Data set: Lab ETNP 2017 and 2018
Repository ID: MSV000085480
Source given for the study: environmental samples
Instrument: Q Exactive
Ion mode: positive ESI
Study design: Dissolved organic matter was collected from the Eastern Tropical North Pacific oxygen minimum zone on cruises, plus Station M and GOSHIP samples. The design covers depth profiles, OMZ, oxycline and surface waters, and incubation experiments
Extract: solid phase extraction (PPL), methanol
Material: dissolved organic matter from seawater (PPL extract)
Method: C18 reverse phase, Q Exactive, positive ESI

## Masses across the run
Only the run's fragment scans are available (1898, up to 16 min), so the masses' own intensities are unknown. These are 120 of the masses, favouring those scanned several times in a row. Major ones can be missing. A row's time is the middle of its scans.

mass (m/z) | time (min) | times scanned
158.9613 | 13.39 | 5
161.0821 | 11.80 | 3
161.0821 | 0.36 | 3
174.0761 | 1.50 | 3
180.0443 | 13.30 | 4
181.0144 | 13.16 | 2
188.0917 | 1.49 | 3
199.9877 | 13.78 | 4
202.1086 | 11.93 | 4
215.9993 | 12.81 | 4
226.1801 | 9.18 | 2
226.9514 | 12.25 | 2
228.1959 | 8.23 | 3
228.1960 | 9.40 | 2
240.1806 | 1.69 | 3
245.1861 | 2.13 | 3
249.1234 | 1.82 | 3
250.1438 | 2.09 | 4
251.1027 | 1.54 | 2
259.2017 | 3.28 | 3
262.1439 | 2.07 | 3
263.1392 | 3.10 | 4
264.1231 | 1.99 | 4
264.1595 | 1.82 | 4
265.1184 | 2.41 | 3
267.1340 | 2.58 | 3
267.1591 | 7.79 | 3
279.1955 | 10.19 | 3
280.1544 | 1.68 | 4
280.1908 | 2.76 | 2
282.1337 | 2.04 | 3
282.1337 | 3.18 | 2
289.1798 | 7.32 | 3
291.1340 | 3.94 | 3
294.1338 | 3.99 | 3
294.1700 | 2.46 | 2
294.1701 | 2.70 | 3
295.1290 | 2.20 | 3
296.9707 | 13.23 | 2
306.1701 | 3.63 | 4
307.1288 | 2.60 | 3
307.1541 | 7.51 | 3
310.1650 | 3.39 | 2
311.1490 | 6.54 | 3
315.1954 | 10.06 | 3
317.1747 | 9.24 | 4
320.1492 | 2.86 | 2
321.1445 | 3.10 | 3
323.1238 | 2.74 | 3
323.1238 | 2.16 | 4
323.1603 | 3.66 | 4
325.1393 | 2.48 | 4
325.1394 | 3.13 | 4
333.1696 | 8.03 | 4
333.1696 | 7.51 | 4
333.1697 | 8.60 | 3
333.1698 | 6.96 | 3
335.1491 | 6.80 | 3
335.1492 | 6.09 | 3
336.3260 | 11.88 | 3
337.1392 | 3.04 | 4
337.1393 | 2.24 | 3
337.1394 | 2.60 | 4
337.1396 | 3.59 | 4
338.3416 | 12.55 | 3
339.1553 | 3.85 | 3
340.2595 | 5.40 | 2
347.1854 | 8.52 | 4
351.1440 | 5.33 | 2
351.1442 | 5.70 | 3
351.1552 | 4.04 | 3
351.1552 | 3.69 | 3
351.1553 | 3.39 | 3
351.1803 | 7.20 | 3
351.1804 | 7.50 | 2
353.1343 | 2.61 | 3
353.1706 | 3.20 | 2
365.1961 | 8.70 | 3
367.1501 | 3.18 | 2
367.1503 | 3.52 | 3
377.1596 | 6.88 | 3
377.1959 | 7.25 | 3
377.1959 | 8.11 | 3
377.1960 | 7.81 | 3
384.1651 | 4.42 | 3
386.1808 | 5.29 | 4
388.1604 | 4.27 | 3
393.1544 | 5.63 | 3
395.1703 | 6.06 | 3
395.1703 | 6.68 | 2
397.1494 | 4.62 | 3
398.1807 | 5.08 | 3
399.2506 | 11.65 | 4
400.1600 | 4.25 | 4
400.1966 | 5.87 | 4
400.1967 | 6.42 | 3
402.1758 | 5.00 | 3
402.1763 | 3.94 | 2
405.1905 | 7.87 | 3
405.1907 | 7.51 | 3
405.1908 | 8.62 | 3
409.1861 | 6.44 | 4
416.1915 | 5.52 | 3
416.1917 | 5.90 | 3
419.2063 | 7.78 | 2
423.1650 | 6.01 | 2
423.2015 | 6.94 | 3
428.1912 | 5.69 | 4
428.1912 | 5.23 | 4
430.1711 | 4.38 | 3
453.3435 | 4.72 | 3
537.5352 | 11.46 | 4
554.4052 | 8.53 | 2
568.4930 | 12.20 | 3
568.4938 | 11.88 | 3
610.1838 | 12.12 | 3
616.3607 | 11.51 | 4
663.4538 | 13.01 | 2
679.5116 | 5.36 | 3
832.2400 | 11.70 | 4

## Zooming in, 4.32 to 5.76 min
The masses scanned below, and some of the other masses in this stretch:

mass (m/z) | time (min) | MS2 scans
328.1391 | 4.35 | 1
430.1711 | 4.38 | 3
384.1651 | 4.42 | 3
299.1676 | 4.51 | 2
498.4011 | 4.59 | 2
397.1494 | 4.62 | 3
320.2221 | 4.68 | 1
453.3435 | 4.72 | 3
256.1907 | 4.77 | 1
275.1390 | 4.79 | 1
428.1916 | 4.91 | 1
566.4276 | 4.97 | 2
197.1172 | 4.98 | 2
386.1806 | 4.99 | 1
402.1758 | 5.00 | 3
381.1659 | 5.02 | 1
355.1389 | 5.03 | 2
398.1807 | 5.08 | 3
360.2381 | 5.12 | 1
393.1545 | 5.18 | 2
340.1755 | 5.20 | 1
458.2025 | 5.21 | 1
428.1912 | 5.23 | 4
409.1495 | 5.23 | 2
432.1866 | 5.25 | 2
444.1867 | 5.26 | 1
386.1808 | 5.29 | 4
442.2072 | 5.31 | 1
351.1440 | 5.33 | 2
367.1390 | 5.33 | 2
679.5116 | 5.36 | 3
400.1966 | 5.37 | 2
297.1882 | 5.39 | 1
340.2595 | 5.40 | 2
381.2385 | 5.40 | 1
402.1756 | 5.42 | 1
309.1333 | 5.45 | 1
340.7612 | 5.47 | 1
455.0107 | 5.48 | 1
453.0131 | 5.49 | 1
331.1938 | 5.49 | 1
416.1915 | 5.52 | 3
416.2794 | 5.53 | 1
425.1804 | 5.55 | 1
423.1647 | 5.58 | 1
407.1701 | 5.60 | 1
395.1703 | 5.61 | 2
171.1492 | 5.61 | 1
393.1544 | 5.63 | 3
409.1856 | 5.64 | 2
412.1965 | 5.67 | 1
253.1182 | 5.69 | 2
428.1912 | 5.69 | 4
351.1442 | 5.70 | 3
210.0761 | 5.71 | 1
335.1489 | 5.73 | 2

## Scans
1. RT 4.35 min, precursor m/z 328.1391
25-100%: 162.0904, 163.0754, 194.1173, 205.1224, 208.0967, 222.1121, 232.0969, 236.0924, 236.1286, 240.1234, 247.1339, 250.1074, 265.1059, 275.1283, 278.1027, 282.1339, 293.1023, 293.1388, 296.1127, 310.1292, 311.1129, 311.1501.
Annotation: Ion C15H22NO7+, likely [M+H]+ of C15H21NO7; structure open.
Peaks:
163.0754 C10H11O2+
194.1173 C11H16NO2+
205.1224 C13H17O2+
208.0967 C11H14NO3+
222.1121 C12H16NO3+
232.0969 C13H14NO3+
236.0924 C12H14NO4+ (C3H8O3 lost)
236.1286 C13H18NO3+ (C2H4O4 lost)
240.1234 C12H18NO4+ (C3H4O3 lost)
250.1074 C13H16NO4+ (C2H6O3 lost)
278.1027 C14H16NO5+
282.1339 C14H20NO5+ (CH2O2 lost)
293.1023 C15H17O6+ (H2O + NH3 lost)
296.1127 C14H18NO6+ (CH4O lost)
310.1292 C15H20NO6+ (H2O lost)
311.1129 C15H19O7+ (NH3 lost)

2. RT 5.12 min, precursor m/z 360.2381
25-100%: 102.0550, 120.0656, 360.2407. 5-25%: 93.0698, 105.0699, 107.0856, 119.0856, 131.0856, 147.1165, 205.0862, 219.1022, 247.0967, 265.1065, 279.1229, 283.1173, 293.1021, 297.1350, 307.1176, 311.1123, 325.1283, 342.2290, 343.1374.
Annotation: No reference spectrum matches. Ranked ion formulas (unconfirmed): C18H34NO6+ 0.71. The first would be C18H33NO6 as [M+H]+. Under C18H34NO6+: peaks explained: 147.1165 C11H15+, 131.0856 C10H11+, 120.0656 C4H10NO3+, 119.0856 C9H11+, 107.0856 C8H11+, 105.0699 C8H9+, 102.0550 C4H8NO2+, 93.0698 C7H9+.

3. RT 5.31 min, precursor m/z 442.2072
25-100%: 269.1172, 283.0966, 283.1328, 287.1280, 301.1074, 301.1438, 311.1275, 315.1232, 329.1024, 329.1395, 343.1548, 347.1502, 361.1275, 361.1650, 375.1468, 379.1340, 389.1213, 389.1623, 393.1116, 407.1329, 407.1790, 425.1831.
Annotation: Composition C21H32NO9+; not identified further. This scan alone may not settle the call.

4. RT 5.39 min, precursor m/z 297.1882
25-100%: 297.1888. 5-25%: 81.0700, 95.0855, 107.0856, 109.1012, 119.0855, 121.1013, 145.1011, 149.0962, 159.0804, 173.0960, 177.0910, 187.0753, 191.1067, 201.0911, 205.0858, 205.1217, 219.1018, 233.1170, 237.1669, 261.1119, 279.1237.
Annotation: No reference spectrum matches. No formula scored well. Neutral losses: C2H4O2 to 237.1669. Fragments with one fitting formula: 149.0962 C10H13O+, 121.1013 C9H13+, 119.0855 C9H11+, 109.1012 C8H13+, 107.0856 C8H11+, 95.0855 C7H11+, 81.0700 C6H9+.

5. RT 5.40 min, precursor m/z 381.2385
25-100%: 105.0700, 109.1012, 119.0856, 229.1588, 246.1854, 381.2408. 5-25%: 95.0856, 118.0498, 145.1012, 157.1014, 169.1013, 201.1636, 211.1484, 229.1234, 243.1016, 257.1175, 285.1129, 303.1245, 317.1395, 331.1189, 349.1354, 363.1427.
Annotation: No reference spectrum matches. Ranked ion formulas (unconfirmed): C20H33N2O5+ 0.18. Fragments with one fitting formula: 169.1013 C13H13+, 157.1014 C12H13+, 145.1012 C11H13+, 119.0856 C9H11+, 118.0498 C4H8NO3+, 109.1012 C8H13+, 105.0700 C8H9+, 95.0856 C7H11+.

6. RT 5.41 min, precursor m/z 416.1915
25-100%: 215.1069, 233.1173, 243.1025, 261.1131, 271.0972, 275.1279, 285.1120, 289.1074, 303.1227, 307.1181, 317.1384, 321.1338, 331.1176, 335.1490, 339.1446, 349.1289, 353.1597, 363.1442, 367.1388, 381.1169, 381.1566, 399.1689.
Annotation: Ion C19H30NO9+, likely [M+NH4]+ of C19H26O9; structure open.
Peaks:
215.1069 C14H15O2+
233.1173 C14H17O3+
271.0972 C16H15O4+
275.1279 C16H19O4+
285.1120 C17H17O4+
289.1074 C16H17O5+
303.1227 C17H19O5+
307.1181 C16H19O6+
317.1384 C18H21O5+
321.1338 C17H21O6+
331.1176 C18H19O6+
335.1490 C18H23O6+
339.1446 C17H23O7+ (C2H7NO2 lost)
349.1289 C18H21O7+
353.1597 C18H25O7+ (CH5NO2 lost)
363.1442 C19H23O7+ (2 H2O + NH3 lost)
367.1388 C18H23O8+

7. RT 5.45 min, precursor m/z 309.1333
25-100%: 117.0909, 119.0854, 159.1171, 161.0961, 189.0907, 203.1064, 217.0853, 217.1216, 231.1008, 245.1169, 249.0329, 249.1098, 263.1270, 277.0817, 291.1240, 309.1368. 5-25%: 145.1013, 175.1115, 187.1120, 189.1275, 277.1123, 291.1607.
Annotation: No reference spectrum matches. No formula scored well. Neutral losses: H2O to 291.1240, CH2O2 to 263.1270, CH2O2 + H2O to 245.1169. Fragments with one fitting formula: 159.1171 C12H15+, 145.1013 C11H13+, 119.0854 C9H11+, 117.0909 C6H13O2+.

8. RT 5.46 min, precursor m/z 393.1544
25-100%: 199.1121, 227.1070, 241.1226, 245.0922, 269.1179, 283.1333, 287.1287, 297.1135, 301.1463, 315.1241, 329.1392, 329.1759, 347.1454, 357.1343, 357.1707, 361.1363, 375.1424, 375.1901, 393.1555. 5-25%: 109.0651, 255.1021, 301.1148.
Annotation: Composition C20H25O8+; not identified further.
Peaks:
109.0651 C7H9O+
199.1121 C14H15O+
227.1070 C15H15O2+
241.1226 C16H17O2+
255.1021 C16H15O3+
269.1179 C17H17O3+
283.1333 C18H19O3+
287.1287 C17H19O4+
329.1392 C19H21O5+ (CH2O2 + H2O lost)
357.1343 C20H21O6+ (2 H2O lost)
393.1555 C20H25O8+ (precursor)

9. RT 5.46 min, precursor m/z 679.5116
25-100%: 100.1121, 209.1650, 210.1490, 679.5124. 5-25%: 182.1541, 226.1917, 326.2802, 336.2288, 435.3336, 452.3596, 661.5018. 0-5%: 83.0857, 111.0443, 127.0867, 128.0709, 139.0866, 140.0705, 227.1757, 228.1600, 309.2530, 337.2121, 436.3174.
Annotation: Tentatively O=C1CCCCC(=O)NCCCCCCNC(=O)CCCCC(=O)NCCCCCCNC(=O)CCCCC(=O)NCCCCCCN1 or a related isomer (C36H66N6O6, [M+H]+). Class: Lactams.
Chance of each structure for C36H66N6O6 [M+H]+:
O=C1CCCCC(=O)NCCCCCCNC(=O)CCCCC(=O)NCCCCCCNC(=O)CCCCC(=O)NCCCCCCN1, p=0.35
something else, p=0.65
Peaks:
83.0857 C6H11+
100.1121 C6H14N+
111.0443 C6H7O2+
127.0867 C6H11N2O+
128.0709 C6H10NO2+
139.0866 C7H11N2O+
140.0705 C7H10NO2+
182.1541 C11H20NO+
209.1650 C12H21N2O+
210.1490 C12H20NO2+
226.1917 C12H24N3O+
227.1757 C12H23N2O2+
228.1600 C12H22NO3+
309.2530 C18H33N2O2+
326.2802 C18H36N3O2+
336.2288 C18H30N3O3+
337.2121 C18H29N2O4+
435.3336 C24H43N4O3+
436.3174 C24H42N3O4+
452.3596 C24H46N5O3+
661.5018 C36H65N6O5+ (H2O lost)
679.5124 C36H67N6O6+ (precursor)

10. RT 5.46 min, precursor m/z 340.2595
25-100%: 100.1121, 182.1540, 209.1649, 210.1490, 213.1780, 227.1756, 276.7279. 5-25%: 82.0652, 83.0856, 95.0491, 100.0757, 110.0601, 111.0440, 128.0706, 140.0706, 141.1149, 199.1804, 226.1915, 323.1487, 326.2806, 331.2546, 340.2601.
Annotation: Tentative composition C18H34N3O3+.
Peaks:
82.0652 C5H8N+
83.0856 C6H11+
95.0491 C6H7O+
100.0757 C5H10NO+
100.1121 C6H14N+
110.0601 C6H8NO+
111.0440 C6H7O2+
128.0706 C6H10NO2+
140.0706 C7H10NO2+
182.1540 C11H20NO+
199.1804 C11H23N2O+
209.1649 C12H21N2O+
210.1490 C12H20NO2+
226.1915 C12H24N3O+
227.1756 C12H23N2O2+
340.2601 C18H34N3O3+ (precursor)

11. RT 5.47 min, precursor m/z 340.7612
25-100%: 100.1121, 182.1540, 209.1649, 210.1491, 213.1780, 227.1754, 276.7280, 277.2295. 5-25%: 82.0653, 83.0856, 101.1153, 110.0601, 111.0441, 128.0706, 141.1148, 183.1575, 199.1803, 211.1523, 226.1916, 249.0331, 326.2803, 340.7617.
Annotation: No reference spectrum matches. No formula scored well. Fragments with one fitting formula: 128.0706 C6H10NO2+, 111.0441 C6H7O2+, 110.0601 C6H8NO+, 100.1121 C6H14N+, 83.0856 C6H11+, 82.0653 C5H8N+.

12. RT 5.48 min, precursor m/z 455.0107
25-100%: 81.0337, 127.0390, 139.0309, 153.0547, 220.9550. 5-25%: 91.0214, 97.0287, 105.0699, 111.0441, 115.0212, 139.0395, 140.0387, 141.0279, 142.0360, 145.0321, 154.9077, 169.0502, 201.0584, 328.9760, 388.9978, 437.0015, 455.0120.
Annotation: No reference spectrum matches. No formula scored well. Neutral losses: H2O to 437.0015. Fragments with one fitting formula: 153.0547 C8H9O3+, 139.0395 C7H7O3+, 127.0390 C6H7O3+, 111.0441 C6H7O2+, 105.0699 C8H9+, 97.0287 C5H5O2+, 81.0337 C5H5O+.

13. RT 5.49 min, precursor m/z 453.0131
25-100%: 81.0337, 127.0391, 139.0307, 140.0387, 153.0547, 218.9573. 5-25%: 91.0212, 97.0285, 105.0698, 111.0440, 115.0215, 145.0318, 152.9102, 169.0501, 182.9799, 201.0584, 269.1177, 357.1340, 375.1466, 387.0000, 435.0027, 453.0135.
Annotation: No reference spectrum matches. No formula scored well. Neutral losses: H2O to 435.0027. Fragments with one fitting formula: 153.0547 C8H9O3+, 127.0391 C6H7O3+, 111.0440 C6H7O2+, 105.0698 C8H9+, 97.0285 C5H5O2+, 81.0337 C5H5O+.

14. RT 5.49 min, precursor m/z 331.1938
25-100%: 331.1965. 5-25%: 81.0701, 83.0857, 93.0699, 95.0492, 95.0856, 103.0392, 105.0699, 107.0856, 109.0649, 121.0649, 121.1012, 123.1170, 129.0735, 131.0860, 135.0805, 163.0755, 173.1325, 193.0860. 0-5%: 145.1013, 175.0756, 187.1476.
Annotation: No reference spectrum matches. Ranked ion formulas (unconfirmed): C17H31O4S+ 0.45. Fragments with one fitting formula: 173.1325 C13H17+, 145.1013 C11H13+, 131.0860 C10H11+, 123.1170 C9H15+, 121.1012 C9H13+, 121.0649 C8H9O+, 109.0649 C7H9O+, 107.0856 C8H11+, 105.0699 C8H9+, 103.0392 C4H7O3+, 95.0856 C7H11+, 95.0492 C6H7O+, 93.0699 C7H9+, 83.0857 C6H11+, 81.0701 C6H9+.

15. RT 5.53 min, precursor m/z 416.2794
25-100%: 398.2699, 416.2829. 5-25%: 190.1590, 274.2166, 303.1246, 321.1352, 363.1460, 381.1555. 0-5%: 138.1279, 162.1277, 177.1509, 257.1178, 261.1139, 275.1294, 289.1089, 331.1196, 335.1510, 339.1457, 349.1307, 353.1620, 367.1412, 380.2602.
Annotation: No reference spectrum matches. Ranked ion formulas (unconfirmed): C25H38NO4+ 0.88. The first would be C25H37NO4 as [M+H]+. Under C25H38NO4+: fragments: 398.2699 C25H36NO3+, 274.2166 C18H28NO+, 257.1178 C16H17O3+, 190.1590 C13H20N+, 162.1277 C11H16N+, 138.1279 C9H16N+. Neutral losses: H2O to 398.2699.

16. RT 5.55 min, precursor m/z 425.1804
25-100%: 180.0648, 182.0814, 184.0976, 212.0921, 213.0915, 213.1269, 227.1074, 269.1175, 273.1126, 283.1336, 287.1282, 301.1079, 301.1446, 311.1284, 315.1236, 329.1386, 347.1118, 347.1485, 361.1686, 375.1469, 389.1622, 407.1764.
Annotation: Ion C21H29O9+, likely [M+H]+ of C21H28O9; structure open.
Peaks:
213.0915 C14H13O2+
213.1269 C15H17O+
227.1074 C15H15O2+
273.1126 C16H17O4+
283.1336 C18H19O3+
287.1282 C17H19O4+
311.1284 C19H19O4+
315.1236 C18H19O5+
329.1386 C19H21O5+
347.1118 C18H19O7+
347.1485 C19H23O6+ (C2H6O3 lost)

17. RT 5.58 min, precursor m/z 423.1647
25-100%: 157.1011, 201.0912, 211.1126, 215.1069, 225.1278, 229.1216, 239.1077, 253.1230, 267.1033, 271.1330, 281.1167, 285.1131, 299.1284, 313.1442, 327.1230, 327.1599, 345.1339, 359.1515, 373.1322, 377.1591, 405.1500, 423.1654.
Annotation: Ion C21H27O9+, likely [M+H]+ of C21H26O9; structure open.
Peaks:
157.1011 C12H13+
201.0912 C13H13O2+
211.1126 C15H15O+
215.1069 C14H15O2+
225.1278 C16H17O+
229.1216 C15H17O2+
239.1077 C16H15O2+
253.1230 C17H17O2+
271.1330 C17H19O3+
281.1167 C18H17O3+
285.1131 C17H17O4+
299.1284 C18H19O4+
313.1442 C19H21O4+
327.1230 C19H19O5+
327.1599 C20H23O4+ (CH4O5 lost)
345.1339 C19H21O6+ (C2H6O3 lost)
377.1591 C20H25O7+ (CH2O2 lost)
423.1654 C21H27O9+ (precursor)

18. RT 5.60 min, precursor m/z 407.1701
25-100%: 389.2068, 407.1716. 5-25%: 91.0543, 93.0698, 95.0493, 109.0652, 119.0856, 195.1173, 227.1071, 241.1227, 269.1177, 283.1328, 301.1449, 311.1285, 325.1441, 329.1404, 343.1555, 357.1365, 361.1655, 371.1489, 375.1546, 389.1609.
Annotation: Ion C21H27O8+, likely [M+H]+ of C21H26O8; structure open.
Peaks:
91.0543 C7H7+
93.0698 C7H9+
95.0493 C6H7O+
109.0652 C7H9O+
119.0856 C9H11+
195.1173 C15H15+
227.1071 C15H15O2+
241.1227 C16H17O2+
269.1177 C17H17O3+
283.1328 C18H19O3+
311.1285 C19H19O4+
325.1441 C20H21O4+
361.1655 C20H25O6+ (CH2O2 lost)
371.1489 C21H23O6+ (2 H2O lost)
389.1609 C21H25O7+ (H2O lost)
407.1716 C21H27O8+ (precursor)

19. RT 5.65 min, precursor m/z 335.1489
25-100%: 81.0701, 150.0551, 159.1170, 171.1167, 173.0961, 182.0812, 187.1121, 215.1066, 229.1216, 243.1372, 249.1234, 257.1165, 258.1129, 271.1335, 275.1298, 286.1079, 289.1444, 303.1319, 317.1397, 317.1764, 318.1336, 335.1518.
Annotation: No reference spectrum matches. No formula scored well. Neutral losses: H2O to 317.1397, CH2O2 to 289.1444, CH2O2 + H2O to 271.1335, C6H10O5 to 173.0961. Fragments with one fitting formula: 171.1167 C13H15+, 159.1170 C12H15+, 81.0701 C6H9+.

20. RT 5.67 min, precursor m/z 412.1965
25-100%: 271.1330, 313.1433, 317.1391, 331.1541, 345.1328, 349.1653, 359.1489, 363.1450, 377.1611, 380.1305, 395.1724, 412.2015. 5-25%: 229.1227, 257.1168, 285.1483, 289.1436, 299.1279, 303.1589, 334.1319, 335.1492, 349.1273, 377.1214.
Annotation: Ion C20H30NO8+, likely [M+NH4]+ of C20H26O8; structure open.
Peaks:
229.1227 C15H17O2+
271.1330 C17H19O3+
285.1483 C18H21O3+
289.1436 C17H21O4+
299.1279 C18H19O4+
303.1589 C18H23O4+
313.1433 C19H21O4+
317.1391 C18H21O5+
331.1541 C19H23O5+
335.1492 C18H23O6+ (C2H7NO2 lost)
345.1328 C19H21O6+
349.1273 C18H21O7+
349.1653 C19H25O6+ (CH5NO2 lost)
359.1489 C20H23O6+ (2 H2O + NH3 lost)
363.1450 C19H23O7+
412.2015 C20H30NO8+ (precursor)

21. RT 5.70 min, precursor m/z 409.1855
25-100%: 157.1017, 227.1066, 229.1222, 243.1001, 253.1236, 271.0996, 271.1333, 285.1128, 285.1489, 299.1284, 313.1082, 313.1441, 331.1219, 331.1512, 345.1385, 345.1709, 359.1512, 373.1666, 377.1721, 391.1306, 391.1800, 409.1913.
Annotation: Tentative composition C21H29O8+.
Peaks:
157.1017 C12H13+
227.1066 C15H15O2+
229.1222 C15H17O2+
271.1333 C17H19O3+
285.1489 C18H21O3+
299.1284 C18H19O4+
313.1082 C18H17O5+
313.1441 C19H21O4+
345.1709 C20H25O5+ (CH2O2 + H2O lost)

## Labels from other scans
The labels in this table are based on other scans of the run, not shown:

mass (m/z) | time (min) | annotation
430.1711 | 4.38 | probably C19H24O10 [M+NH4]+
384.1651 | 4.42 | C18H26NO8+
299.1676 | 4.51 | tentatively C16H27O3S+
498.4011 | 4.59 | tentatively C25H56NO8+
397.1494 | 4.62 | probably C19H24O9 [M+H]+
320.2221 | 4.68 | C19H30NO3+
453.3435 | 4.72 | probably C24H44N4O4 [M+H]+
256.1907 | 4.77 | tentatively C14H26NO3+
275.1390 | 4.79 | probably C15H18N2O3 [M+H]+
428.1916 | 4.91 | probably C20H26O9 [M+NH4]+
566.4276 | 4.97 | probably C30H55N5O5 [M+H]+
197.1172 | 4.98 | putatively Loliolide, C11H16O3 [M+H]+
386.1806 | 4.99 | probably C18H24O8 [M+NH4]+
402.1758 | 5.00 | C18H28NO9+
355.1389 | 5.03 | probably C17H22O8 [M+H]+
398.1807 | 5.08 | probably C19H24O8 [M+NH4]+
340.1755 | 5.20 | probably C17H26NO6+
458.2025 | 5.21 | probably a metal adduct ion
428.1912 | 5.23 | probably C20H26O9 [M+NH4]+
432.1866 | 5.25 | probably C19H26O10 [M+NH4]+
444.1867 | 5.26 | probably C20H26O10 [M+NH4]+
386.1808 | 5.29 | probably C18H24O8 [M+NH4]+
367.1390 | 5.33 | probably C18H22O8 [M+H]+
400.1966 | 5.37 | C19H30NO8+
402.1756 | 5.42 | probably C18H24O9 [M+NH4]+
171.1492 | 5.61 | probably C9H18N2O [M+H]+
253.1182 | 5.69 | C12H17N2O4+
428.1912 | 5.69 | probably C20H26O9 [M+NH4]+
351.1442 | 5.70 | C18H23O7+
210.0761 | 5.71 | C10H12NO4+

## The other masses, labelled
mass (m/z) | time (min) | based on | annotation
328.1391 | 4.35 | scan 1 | probably C15H21NO7 [M+H]+
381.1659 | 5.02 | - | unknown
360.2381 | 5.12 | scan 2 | unknown
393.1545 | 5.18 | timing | probably [M+H-H2O]+ of the molecule that gives 428.1912 (C20H26O9)
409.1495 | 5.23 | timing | probably [M+H-H2O]+ of the molecule that gives 444.1867 (C20H26O10)
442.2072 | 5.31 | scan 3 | probably C21H32NO9+
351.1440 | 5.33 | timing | probably [M+H-H2O]+ of the molecule that gives 386.1808 (C18H24O8)
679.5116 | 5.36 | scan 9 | tentatively O=C1CCCCC(=O)NCCCCCCNC(=O)CCCCC(=O)NCCCCCCNC(=O)CCCCC(=O)NCCCCCCN1 or an isomer, C36H66N6O6 [M+H]+, usually a lab contaminant
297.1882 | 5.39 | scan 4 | unknown
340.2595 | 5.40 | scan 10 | tentatively C18H34N3O3+
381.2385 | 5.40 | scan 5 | unknown
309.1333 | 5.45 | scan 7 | unknown
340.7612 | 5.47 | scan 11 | unknown
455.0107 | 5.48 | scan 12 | unknown
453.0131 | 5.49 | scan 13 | unknown
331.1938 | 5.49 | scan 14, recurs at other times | unknown (perhaps background, or a peak's tail)
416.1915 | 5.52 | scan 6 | probably C19H26O9 [M+NH4]+
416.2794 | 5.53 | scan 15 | unknown
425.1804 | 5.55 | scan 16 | probably C21H28O9 [M+H]+
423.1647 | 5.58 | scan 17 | probably C21H26O9 [M+H]+
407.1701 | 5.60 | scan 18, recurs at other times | probably C21H26O8 [M+H]+ (perhaps background, or a peak's tail)
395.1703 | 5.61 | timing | probably [M+H]+ of the molecule that gives 412.1965 (C20H26O8)
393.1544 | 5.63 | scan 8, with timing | probably [M+H-H2O]+ of the molecule that gives 428.1912 (C20H26O9)
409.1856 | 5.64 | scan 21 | tentatively C21H29O8+
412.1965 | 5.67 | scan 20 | probably C20H26O8 [M+NH4]+
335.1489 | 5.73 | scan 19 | unknown

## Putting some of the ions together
- At 5.23 min, 2 masses probably come from one molecule, C20H26O9: 428.1912 [M+NH4]+ and 393.1545 [M+H-H2O]+.
- At 5.26 min, 2 masses probably come from one molecule, C20H26O10: 444.1867 [M+NH4]+ and 409.1495 [M+H-H2O]+.
- At 5.29 min, 2 masses probably come from one molecule, C18H24O8: 386.1808 [M+NH4]+ and 351.1440 [M+H-H2O]+.
- At 5.67 min, 2 masses probably come from one molecule, C20H26O8: 412.1965 [M+NH4]+ and 395.1703 [M+H]+.
- At 5.69 min, 2 masses probably come from one molecule, C20H26O9: 428.1912 [M+NH4]+ and 393.1544 [M+H-H2O]+.